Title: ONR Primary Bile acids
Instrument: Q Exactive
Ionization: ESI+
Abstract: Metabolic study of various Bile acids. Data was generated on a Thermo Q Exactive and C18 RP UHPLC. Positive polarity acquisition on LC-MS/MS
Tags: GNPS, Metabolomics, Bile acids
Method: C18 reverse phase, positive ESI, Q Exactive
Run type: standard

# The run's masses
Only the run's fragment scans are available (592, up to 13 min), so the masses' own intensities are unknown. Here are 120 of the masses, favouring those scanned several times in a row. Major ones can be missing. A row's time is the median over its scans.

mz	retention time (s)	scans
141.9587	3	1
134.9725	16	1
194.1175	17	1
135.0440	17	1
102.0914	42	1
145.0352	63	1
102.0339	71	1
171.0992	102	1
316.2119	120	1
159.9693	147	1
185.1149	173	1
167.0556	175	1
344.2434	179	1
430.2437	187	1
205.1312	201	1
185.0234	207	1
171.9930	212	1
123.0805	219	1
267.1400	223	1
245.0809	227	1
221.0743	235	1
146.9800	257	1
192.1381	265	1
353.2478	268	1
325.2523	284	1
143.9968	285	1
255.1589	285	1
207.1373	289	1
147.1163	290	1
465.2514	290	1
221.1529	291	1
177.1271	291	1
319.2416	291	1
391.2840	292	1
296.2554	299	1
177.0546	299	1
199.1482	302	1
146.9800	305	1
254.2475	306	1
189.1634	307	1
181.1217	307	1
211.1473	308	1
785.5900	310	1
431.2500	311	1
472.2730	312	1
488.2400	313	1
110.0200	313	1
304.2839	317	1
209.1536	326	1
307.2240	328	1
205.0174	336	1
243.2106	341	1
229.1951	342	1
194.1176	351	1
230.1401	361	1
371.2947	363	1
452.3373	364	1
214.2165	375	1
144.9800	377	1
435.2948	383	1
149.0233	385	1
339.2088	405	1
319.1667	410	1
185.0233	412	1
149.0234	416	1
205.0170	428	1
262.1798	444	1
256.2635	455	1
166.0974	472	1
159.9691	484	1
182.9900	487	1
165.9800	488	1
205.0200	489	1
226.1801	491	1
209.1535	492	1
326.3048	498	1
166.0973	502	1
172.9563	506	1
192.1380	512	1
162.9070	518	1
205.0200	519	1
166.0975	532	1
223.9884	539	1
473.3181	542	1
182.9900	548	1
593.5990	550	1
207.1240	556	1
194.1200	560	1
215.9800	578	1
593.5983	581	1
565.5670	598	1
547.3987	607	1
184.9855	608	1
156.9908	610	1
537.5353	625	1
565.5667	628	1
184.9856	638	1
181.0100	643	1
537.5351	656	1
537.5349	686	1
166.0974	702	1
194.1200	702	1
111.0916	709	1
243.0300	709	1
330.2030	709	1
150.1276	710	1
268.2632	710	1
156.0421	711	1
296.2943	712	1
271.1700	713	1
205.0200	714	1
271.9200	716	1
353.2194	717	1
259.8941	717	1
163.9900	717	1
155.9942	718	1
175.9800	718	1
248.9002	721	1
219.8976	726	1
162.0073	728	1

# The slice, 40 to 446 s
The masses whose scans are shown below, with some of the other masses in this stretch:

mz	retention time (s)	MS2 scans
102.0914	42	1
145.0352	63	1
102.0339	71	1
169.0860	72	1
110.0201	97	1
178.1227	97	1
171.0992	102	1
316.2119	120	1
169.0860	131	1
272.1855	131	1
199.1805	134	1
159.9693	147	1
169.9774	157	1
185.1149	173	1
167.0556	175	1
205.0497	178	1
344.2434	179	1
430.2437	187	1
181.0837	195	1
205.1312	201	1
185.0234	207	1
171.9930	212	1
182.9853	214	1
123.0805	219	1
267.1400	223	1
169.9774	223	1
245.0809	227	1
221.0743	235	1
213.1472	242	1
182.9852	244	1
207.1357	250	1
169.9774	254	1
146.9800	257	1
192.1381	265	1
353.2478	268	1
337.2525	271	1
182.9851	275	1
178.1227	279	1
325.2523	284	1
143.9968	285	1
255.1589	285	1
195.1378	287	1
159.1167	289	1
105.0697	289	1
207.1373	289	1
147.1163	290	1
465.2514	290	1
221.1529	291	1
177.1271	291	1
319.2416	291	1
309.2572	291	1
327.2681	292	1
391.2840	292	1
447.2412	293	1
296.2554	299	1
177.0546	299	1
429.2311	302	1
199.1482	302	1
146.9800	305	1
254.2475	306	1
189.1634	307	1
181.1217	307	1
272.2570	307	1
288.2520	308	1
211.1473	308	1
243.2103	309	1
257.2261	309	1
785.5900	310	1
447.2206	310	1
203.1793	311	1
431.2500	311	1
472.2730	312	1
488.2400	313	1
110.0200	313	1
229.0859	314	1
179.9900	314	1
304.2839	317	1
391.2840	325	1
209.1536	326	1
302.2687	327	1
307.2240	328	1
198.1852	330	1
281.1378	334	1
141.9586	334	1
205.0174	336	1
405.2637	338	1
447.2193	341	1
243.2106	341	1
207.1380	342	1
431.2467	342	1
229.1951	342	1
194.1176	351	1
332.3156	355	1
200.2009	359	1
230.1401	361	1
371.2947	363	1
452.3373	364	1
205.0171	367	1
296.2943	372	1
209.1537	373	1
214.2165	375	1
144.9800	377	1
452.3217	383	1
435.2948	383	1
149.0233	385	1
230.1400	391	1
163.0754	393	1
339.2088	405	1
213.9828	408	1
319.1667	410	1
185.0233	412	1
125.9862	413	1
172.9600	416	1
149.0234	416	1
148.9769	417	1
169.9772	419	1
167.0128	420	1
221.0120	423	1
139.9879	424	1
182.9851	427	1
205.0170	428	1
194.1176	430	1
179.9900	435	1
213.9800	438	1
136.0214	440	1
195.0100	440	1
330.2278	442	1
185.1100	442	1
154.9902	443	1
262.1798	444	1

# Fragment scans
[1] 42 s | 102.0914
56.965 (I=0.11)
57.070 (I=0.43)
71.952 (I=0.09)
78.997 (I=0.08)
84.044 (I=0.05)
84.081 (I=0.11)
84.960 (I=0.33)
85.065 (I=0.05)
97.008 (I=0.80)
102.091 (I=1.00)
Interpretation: Ion formula C5H12NO+; adduct and structure open.

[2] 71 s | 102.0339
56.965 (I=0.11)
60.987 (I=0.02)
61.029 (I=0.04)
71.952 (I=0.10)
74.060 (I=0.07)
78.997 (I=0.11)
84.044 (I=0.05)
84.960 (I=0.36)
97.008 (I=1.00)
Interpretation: Unassigned.

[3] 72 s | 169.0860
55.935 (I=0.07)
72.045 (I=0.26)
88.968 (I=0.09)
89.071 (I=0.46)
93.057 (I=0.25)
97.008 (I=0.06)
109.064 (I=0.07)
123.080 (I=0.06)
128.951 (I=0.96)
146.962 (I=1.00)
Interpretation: Best ion formula, uncertain: C9H13O3+. This spectrum alone may not be enough to confirm it. Much of the strong signal is not assigned to this ion.

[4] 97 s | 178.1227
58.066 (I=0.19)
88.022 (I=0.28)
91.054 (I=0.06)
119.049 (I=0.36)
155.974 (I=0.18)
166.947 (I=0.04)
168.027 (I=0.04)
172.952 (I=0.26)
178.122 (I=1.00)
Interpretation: Ion formula C11H16NO+; adduct and structure open.

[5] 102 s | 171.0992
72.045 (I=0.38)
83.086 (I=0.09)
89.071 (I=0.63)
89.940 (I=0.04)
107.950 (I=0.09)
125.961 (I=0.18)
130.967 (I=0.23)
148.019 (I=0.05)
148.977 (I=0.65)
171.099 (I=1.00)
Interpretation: No confident match or formula.

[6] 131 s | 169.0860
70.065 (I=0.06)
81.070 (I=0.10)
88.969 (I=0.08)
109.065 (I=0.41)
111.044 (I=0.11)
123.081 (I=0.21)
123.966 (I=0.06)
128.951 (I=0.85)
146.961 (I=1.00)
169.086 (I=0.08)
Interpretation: Ion formula C9H13O3+; adduct and structure open. Much of the strong signal is not assigned to this ion.

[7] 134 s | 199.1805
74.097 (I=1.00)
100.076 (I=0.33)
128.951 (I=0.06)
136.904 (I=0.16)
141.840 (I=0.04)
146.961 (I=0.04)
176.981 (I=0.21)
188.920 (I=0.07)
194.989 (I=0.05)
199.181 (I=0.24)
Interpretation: Ion C11H23N2O+, likely [M+H]+ of C11H22N2O; structure open. (p = 0.89). Likely class: Organic carbonic acids and derivatives. This scan alone may not settle the call.
Assigned peaks:
- 199.181: C11H23N2O+ (precursor)
- 100.076: C5H10NO+
- 74.097: C4H12N+
Chance of each structure for C11H22N2O [M+H]+:
- 3-cyclohexyl-1,1-diethylurea, CCN(CC)C(=O)NC1CCCCC1 (0.18)
- other (0.82)

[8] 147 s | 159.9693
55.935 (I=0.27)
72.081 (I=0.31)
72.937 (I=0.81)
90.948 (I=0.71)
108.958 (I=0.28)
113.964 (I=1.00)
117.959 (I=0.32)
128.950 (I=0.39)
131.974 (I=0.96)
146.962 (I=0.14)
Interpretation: Reads as inorganic or metal-containing ion. (p = 0.80)

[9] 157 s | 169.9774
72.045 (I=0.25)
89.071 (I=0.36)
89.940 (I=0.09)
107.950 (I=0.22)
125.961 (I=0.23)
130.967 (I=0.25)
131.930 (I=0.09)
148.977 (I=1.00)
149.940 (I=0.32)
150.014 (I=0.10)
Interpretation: Reads as inorganic or metal-containing ion. (p = 0.80)

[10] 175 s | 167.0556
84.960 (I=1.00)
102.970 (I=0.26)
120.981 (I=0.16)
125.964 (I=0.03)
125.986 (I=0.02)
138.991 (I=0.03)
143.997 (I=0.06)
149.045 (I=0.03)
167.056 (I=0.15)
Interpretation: Ion C6H7N4O2+, likely [M+H]+ of C6H6N4O2; structure open. Much of the strong signal is not assigned to this ion.

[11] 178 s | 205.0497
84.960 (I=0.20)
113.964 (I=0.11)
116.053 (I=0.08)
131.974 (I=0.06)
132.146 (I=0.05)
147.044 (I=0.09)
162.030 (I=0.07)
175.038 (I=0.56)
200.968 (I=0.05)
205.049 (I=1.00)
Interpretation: Best ion formula, uncertain: C11H9O4+. (p = 0.64).
Assigned peaks:
- 205.049: C11H9O4+ (precursor)
- 175.038: C10H7O3+
- 147.044: C9H7O2+
Chance of each structure for C11H8O4 [M+H]+:
- 7-methyl-[1,3]dioxolo[4,5-g]chromen-8-one, Cc1coc2cc3c(cc2c1=O)OCO3 (0.25)
- other (0.75)

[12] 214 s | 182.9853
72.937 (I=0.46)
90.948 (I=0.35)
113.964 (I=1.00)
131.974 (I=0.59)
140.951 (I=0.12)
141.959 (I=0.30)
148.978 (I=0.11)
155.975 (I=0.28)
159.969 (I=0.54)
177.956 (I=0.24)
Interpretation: Reads as inorganic or metal-containing ion. (p = 0.80)

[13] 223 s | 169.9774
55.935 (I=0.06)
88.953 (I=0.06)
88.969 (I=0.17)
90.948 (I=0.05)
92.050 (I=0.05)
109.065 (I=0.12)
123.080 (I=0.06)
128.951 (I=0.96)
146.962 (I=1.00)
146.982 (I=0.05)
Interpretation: Reads as inorganic or metal-containing ion. (p = 0.80)

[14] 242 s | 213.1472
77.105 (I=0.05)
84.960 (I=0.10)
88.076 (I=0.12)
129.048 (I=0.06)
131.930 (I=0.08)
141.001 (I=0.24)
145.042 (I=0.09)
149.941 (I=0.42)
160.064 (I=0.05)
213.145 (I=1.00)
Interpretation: Unassigned.

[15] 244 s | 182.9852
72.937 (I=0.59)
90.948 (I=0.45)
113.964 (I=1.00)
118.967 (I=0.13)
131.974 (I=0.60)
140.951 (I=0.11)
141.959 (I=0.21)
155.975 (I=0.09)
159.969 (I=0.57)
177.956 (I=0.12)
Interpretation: Reads as inorganic or metal-containing ion. (p = 0.80)

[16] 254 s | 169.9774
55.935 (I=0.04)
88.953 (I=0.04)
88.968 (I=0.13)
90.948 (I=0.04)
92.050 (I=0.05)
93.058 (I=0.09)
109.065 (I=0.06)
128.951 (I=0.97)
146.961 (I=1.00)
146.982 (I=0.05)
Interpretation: Reads as inorganic or metal-containing ion. (p = 0.80)

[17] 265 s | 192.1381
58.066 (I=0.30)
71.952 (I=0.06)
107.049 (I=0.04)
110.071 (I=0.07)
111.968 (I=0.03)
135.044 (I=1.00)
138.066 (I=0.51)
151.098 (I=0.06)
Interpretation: Best ion formula, uncertain: C12H18NO+. Another ion of the same compound would help confirm this. Much of the strong signal is not assigned to this ion.

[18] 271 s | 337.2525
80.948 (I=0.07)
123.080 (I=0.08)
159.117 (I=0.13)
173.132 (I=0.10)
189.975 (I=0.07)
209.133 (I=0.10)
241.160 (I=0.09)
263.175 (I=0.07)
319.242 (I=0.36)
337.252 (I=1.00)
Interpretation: Best ion formula, uncertain: C24H33O+. (p = 0.71).
Assigned peaks:
- 337.252: C24H33O+ (precursor)
- 319.242: C24H31+
- 209.133: C16H17+
- 173.132: C13H17+
- 159.117: C12H15+
- 123.080: C8H11O+
Chance of each structure for C24H32O [M+H]+:
- CC1C=C2CCCCC2(C)C2CCC3(C)C(c4ccco4)=CCC3C12 (0.06)
- CC12CCC3C(CCC4CC(=C5C=CC=C5)CCC43C)C1CCC2=O (in silico) (0.04)
- C=CC1CC2=CC(=O)CCC2C2CCC3(C)C(C=CC)C(=C)CC3C12 (0.03)
- other (0.87)

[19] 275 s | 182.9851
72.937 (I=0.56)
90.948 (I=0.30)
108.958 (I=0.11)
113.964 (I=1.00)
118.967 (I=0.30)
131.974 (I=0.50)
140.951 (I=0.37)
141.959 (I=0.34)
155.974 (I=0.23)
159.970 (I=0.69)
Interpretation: Reads as inorganic or metal-containing ion. (p = 0.80)

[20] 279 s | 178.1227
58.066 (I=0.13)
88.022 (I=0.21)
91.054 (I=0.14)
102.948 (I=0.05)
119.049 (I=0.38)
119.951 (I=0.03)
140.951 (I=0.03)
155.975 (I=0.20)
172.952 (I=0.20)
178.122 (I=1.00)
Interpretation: Ion formula C11H16NO+; adduct and structure open.

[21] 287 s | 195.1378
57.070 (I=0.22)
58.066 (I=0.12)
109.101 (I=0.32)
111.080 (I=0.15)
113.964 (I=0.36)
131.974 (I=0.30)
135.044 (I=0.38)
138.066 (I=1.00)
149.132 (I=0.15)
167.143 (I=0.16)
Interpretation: Best ion formula, uncertain: C12H19O2+.

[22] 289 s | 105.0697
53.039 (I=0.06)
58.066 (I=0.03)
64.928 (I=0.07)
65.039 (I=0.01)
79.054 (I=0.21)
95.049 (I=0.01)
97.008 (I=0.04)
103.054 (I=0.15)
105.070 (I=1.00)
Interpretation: Ion formula C8H9+; adduct and structure open.

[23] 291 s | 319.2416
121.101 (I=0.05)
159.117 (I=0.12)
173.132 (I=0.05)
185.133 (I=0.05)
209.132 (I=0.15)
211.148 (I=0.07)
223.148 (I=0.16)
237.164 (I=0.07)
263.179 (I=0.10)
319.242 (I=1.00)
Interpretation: Best ion formula, uncertain: C24H31+. (p = 0.77).
Assigned peaks:
- 319.242: C24H31+ (precursor)
- 263.179: C20H23+
- 237.164: C18H21+
- 223.148: C17H19+
- 211.148: C16H19+
- 209.132: C16H17+
- 185.133: C14H17+
- 173.132: C13H17+
- 159.117: C12H15+
- 121.101: C9H13+

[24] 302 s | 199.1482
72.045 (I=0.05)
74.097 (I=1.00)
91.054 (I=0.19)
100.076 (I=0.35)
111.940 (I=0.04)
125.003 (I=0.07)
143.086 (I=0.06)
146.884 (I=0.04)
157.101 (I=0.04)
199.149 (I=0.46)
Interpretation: Ion formula C15H19+; adduct and structure open. This scan alone may not settle the call. Much of the strong signal is not assigned to this ion.

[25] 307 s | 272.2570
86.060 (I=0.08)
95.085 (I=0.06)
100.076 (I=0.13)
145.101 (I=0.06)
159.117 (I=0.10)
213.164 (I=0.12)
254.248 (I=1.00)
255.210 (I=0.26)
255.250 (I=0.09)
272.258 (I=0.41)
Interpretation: Best ion formula, uncertain: C16H34NO2+. Another ion of the same compound would help confirm this. (p = 0.51).
Assigned peaks:
- 272.258: C16H34NO2+ (precursor)
- 254.248: C16H32NO+
- 100.076: C5H10NO+
- 95.085: C7H11+
- 86.060: C4H8NO+

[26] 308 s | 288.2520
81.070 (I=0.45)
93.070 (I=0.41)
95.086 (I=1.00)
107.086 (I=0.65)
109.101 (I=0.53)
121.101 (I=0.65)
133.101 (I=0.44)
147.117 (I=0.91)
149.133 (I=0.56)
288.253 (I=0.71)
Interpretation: Best ion formula, uncertain: C16H34NO3+. (p = 0.61).
Assigned peaks:
- 288.253: C16H34NO3+ (precursor)
- 149.133: C11H17+
- 147.117: C11H15+
- 133.101: C10H13+
- 121.101: C9H13+
- 109.101: C8H13+
- 107.086: C8H11+
- 95.086: C7H11+
- 93.070: C7H9+
- 81.070: C6H9+

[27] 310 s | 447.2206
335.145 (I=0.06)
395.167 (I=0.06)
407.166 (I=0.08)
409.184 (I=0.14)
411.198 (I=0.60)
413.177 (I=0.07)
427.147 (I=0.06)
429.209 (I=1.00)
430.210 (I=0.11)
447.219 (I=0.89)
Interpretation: Ranked ion formulas (unconfirmed): C19H36NaO10+ 0.71; C25H35O5S+ 0.16. Top candidate: [M+Na]+ of C19H36O10.

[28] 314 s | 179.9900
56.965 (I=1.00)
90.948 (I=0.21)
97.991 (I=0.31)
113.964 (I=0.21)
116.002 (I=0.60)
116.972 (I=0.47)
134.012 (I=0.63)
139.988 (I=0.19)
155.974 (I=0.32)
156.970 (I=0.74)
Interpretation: Reads as inorganic or metal-containing ion. (p = 0.80)

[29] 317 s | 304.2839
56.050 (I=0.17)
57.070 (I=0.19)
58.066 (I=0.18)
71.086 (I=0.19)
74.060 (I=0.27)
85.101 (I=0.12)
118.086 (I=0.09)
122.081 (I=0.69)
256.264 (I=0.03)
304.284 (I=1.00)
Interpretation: [M+H]+ of C17H37NO3; a weak lead is N,N-bis(2-hydroxyethyl)tridecan-1-amine oxide, CCCCCCCCCCCCC[N+]([O-])(CCO)CCO or something close to it. (p = 0.51).
Assigned peaks:
- 304.284: C17H38NO3+ (precursor)
- 256.264: C16H34NO+
- 122.081: C4H12NO3+
- 118.086: C5H12NO2+
- 85.101: C6H13+
- 74.060: C3H8NO+
- 71.086: C5H11+
- 58.066: C3H8N+
- 57.070: C4H9+
- 56.050: C3H6N+

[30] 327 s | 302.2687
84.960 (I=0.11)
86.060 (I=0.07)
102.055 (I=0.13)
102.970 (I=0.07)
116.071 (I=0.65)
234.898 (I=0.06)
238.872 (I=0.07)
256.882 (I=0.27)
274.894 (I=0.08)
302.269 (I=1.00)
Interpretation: [M+H]+ of C17H35NO3; a weak lead is CCCCCCCCCCCCCNC(C(=O)O)C(C)O or something close to it. (p = 0.51).
Assigned peaks:
- 302.269: C17H36NO3+ (precursor)
- 116.071: C5H10NO2+
- 102.055: C4H8NO2+
- 86.060: C4H8NO+

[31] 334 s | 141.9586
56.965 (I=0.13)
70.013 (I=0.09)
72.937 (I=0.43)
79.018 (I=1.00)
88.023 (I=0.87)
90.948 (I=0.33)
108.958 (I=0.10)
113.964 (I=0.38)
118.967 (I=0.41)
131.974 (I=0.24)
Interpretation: Reads as inorganic or metal-containing ion. (p = 0.80)

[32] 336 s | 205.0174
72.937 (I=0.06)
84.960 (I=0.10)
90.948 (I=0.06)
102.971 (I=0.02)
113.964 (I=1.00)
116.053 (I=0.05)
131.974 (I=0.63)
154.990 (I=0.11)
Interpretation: Reads as inorganic or metal-containing ion. (p = 0.80)

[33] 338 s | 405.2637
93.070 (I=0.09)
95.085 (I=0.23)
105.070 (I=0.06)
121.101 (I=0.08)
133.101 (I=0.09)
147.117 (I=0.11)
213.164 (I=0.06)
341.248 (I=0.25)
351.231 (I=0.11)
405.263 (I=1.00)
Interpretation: Ion C24H37O5+, likely [M+H]+ of C24H36O5; structure open. (p = 0.86). Likely class: Steroids and steroid derivatives.
Assigned peaks:
- 405.263: C24H37O5+ (precursor)
- 351.231: C24H31O2+
- 341.248: C23H33O2+
- 213.164: C16H21+
- 147.117: C11H15+
- 133.101: C10H13+
- 121.101: C9H13+
- 105.070: C8H9+
- 95.085: C7H11+
- 93.070: C7H9+
Chance of each structure for C24H36O5 [M+H]+:
- 3alpha-Hydroxy-1,7-dioxo-5beta-cholan-24-oic Acid, CC(CCC(=O)O)C1CCC2C3C(=O)CC4CC(O)CC(=O)C4(C)C3CCC12C (0.13)
- CC(CC(O)C(=O)O)C1CCC2C3C(=O)CC4CC(=O)CCC4(C)C3CCC12C (0.08)
- 3alpha,11-Dihydroxy-12-oxo-5beta-chol-9(11)-en-24-oic Acid, CC(CCC(=O)O)C1CCC2C3CCC4CC(O)CCC4(C)C3=C(O)C(=O)C12C (0.08)
- CC(CCC(=O)O)C1CCC2C3CCC4CC(O)C(=O)C(=O)C4(C)C3CCC12C (0.05)
- CC(CC(=O)C(=O)O)C1CCC2C3CCC4CC(O)CCC4(C)C3C(=O)CC12C (0.05)
- other (0.61)

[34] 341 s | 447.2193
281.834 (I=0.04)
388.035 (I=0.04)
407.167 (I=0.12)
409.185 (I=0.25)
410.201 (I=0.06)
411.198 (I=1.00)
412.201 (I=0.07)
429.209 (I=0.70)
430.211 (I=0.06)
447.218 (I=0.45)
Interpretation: Ranked ion formulas (unconfirmed): C19H36NaO10+ 0.92. Top candidate: [M+Na]+ of C19H36O10. Losses from the precursor: H2O to 429.209, 2 H2O to 411.198.

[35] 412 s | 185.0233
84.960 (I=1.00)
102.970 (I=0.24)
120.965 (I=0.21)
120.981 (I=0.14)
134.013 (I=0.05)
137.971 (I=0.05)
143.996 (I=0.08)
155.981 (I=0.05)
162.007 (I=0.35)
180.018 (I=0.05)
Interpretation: Reads as inorganic or metal-containing ion. (p = 0.80)

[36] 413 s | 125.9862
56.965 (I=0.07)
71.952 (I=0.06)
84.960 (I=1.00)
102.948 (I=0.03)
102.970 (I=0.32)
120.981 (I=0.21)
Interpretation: Likely calcium adduct ion: CaC3H4NO2+. (p = 0.65)

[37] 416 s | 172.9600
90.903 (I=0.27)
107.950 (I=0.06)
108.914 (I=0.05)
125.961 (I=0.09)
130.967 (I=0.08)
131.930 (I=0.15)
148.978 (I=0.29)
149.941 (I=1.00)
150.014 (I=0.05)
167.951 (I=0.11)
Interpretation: Reads as inorganic or metal-containing ion. (p = 0.80)

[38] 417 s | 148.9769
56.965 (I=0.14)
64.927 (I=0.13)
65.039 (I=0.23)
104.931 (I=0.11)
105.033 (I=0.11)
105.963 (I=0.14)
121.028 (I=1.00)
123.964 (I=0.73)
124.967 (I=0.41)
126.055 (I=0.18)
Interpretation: Reads as inorganic or metal-containing ion. (p = 0.80)

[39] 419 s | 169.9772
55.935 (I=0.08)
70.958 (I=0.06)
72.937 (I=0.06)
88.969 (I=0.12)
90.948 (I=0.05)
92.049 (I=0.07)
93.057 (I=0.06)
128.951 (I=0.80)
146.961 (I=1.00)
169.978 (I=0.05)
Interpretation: Reads as inorganic or metal-containing ion. (p = 0.80)

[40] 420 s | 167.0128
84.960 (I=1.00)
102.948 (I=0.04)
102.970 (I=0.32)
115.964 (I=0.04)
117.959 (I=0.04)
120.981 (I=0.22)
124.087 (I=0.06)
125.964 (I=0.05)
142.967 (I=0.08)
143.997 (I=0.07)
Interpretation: Reads as inorganic or metal-containing ion. (p = 0.80)

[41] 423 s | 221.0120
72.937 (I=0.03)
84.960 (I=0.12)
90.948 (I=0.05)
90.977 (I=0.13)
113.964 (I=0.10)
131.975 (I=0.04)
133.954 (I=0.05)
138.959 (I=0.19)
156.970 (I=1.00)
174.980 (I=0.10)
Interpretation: Reads as inorganic or metal-containing ion. (p = 0.80)

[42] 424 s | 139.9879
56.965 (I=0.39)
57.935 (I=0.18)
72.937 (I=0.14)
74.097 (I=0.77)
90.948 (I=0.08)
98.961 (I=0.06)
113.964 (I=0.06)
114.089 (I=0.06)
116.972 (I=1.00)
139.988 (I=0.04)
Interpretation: Reads as inorganic or metal-containing ion. (p = 0.80)

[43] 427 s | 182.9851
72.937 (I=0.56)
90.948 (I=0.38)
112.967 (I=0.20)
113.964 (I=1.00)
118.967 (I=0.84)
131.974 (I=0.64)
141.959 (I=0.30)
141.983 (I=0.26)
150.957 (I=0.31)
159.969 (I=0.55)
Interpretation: Reads as inorganic or metal-containing ion. (p = 0.80)

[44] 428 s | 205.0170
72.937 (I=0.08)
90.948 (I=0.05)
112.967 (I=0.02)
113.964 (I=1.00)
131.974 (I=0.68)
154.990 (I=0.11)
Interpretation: Reads as inorganic or metal-containing ion. (p = 0.80)

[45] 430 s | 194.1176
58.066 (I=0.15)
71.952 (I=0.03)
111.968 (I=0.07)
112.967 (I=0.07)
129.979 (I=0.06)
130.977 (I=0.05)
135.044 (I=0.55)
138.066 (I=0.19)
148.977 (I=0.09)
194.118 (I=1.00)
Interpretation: Ion C11H16NO2+, likely [M+H]+ of C11H15NO2; structure open. This scan alone may not settle the call. (p = 0.73).
Assigned peaks:
- 194.118: C11H16NO2+ (precursor)
- 135.044: C8H7O2+
- 58.066: C3H8N+

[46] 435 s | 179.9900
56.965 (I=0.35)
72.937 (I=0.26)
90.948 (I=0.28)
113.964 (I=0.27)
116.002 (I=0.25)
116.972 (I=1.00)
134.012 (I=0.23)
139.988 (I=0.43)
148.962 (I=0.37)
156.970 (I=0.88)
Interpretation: Reads as inorganic or metal-containing ion. (p = 0.80)

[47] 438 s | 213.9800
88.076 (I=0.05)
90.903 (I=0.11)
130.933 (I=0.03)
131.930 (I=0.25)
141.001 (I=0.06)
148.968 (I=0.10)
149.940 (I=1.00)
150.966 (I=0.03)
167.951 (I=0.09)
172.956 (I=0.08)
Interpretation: Reads as inorganic or metal-containing ion. (p = 0.80)

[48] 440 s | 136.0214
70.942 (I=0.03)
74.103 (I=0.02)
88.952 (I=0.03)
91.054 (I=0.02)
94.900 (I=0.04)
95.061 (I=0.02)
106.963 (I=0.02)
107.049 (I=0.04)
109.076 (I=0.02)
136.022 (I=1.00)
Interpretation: Reads as inorganic or metal-containing ion. This scan alone may not settle the call. (p = 0.78)

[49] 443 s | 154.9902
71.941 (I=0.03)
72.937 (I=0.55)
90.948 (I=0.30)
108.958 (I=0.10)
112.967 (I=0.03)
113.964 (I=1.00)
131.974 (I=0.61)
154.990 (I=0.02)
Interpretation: Reads as inorganic or metal-containing ion. (p = 0.80)

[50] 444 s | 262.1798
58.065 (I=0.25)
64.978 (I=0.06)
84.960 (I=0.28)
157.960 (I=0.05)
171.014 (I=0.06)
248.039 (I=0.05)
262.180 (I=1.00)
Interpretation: Best ion formula, uncertain: C16H24NO2+. This scan alone may not settle the call.

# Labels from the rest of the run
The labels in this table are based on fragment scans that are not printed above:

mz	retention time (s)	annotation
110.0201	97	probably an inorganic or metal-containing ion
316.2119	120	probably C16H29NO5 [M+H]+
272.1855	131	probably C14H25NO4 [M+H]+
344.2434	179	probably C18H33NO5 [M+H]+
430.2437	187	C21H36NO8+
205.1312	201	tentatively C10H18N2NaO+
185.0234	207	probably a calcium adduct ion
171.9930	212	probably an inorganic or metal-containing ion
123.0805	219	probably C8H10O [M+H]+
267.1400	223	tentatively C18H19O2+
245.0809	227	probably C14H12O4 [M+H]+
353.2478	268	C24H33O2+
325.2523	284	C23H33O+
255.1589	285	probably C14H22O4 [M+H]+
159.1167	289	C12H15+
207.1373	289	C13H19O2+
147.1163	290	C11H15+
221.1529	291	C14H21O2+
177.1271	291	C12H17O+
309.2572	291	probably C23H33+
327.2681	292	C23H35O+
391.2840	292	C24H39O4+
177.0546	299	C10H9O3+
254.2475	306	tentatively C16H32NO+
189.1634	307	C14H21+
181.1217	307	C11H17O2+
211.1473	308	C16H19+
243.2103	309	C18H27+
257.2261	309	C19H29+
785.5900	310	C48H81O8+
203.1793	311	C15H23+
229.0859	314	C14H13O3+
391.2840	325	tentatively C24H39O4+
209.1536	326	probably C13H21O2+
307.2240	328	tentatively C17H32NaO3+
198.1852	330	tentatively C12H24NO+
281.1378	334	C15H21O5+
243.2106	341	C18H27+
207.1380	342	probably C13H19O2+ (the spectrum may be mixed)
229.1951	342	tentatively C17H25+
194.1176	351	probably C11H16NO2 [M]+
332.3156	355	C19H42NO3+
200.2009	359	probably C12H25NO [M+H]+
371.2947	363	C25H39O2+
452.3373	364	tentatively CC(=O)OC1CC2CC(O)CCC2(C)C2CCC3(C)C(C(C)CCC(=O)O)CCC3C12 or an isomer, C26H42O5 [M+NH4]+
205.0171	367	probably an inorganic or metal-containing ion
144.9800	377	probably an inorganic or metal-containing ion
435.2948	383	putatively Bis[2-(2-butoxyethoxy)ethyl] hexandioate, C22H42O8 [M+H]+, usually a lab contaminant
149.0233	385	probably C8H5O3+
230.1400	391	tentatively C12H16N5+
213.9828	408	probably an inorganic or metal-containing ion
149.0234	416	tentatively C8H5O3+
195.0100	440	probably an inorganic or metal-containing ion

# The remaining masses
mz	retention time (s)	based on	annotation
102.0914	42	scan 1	probably C5H12NO+
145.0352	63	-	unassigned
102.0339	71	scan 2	unassigned
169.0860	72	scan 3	tentatively C9H13O3+ (the spectrum may be mixed)
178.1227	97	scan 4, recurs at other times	probably C11H16NO+ (perhaps background, or a peak's tail)
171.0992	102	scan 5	unassigned
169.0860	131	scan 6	probably C9H13O3+ (the spectrum may be mixed)
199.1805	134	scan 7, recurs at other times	probably C11H22N2O [M+H]+ (perhaps background, or a peak's tail)
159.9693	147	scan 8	probably an inorganic or metal-containing ion
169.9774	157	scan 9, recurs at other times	probably an inorganic or metal-containing ion (perhaps background, or a peak's tail)
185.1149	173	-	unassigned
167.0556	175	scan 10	probably C6H6N4O2 [M+H]+ (the spectrum may be mixed)
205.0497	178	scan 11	tentatively C11H9O4+
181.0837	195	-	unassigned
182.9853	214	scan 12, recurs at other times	probably an inorganic or metal-containing ion (perhaps background, or a peak's tail)
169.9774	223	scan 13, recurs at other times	probably an inorganic or metal-containing ion (perhaps background, or a peak's tail)
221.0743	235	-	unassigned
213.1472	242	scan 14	unassigned
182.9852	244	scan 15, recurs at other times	probably an inorganic or metal-containing ion (perhaps background, or a peak's tail)
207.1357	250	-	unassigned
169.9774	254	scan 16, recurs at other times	probably an inorganic or metal-containing ion (perhaps background, or a peak's tail)
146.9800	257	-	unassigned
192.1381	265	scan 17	tentatively C12H18NO+ (the spectrum may be mixed)
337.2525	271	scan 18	tentatively C24H33O+
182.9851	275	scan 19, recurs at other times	probably an inorganic or metal-containing ion (perhaps background, or a peak's tail)
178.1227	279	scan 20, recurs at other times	probably C11H16NO+ (perhaps background, or a peak's tail)
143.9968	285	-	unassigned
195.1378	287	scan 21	tentatively C12H19O2+
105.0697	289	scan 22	probably C8H9+
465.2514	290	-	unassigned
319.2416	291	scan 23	tentatively C24H31+
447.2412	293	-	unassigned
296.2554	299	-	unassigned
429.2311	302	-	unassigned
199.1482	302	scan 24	probably C15H19+ (the spectrum may be mixed)
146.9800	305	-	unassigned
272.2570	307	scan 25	tentatively C16H34NO2+
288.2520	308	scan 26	tentatively C16H34NO3+
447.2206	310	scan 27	unassigned
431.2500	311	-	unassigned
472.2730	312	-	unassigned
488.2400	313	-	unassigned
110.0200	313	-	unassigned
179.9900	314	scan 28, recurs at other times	probably an inorganic or metal-containing ion (perhaps background, or a peak's tail)
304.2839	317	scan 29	tentatively N,N-bis(2-hydroxyethyl)tridecan-1-amine oxide or an isomer, C17H37NO3 [M+H]+, usually a lab contaminant
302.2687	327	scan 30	tentatively CCCCCCCCCCCCCNC(C(=O)O)C(C)O or an isomer, C17H35NO3 [M+H]+
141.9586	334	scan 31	probably an inorganic or metal-containing ion
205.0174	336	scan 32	probably an inorganic or metal-containing ion
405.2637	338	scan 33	probably C24H36O5 [M+H]+
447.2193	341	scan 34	unassigned
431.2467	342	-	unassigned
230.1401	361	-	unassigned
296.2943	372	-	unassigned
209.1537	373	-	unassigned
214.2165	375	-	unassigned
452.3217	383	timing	probably [M+NH4]+ of the molecule that gives 435.2948 (putatively Bis[2-(2-butoxyethoxy)ethyl] hexandioate), usually a lab contaminant
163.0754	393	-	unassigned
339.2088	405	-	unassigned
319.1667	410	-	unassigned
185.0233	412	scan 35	probably an inorganic or metal-containing ion
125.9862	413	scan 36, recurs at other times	probably a calcium adduct ion (perhaps background, or a peak's tail)
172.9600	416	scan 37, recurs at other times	probably an inorganic or metal-containing ion (perhaps background, or a peak's tail)
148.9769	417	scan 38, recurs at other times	probably an inorganic or metal-containing ion (perhaps background, or a peak's tail)
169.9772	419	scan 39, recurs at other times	probably an inorganic or metal-containing ion (perhaps background, or a peak's tail)
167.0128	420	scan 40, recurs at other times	probably an inorganic or metal-containing ion (perhaps background, or a peak's tail)
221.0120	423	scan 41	probably an inorganic or metal-containing ion
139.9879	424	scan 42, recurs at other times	probably an inorganic or metal-containing ion (perhaps background, or a peak's tail)
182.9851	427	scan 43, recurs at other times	probably an inorganic or metal-containing ion (perhaps background, or a peak's tail)
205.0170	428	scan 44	probably an inorganic or metal-containing ion
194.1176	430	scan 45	probably C11H15NO2 [M+H]+
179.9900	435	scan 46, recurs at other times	probably an inorganic or metal-containing ion (perhaps background, or a peak's tail)
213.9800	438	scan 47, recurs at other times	probably an inorganic or metal-containing ion (perhaps background, or a peak's tail)
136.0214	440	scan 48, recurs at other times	probably an inorganic or metal-containing ion (perhaps background, or a peak's tail)
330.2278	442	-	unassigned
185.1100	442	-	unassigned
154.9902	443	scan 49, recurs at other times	probably an inorganic or metal-containing ion (perhaps background, or a peak's tail)
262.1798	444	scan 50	tentatively C16H24NO2+

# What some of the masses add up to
- At 383 s, 2 masses probably come from one molecule, putatively Bis[2-(2-butoxyethoxy)ethyl] hexandioate (C22H42O8), usually a lab contaminant: 435.2948 [M+H]+ and 452.3217 [M+NH4]+.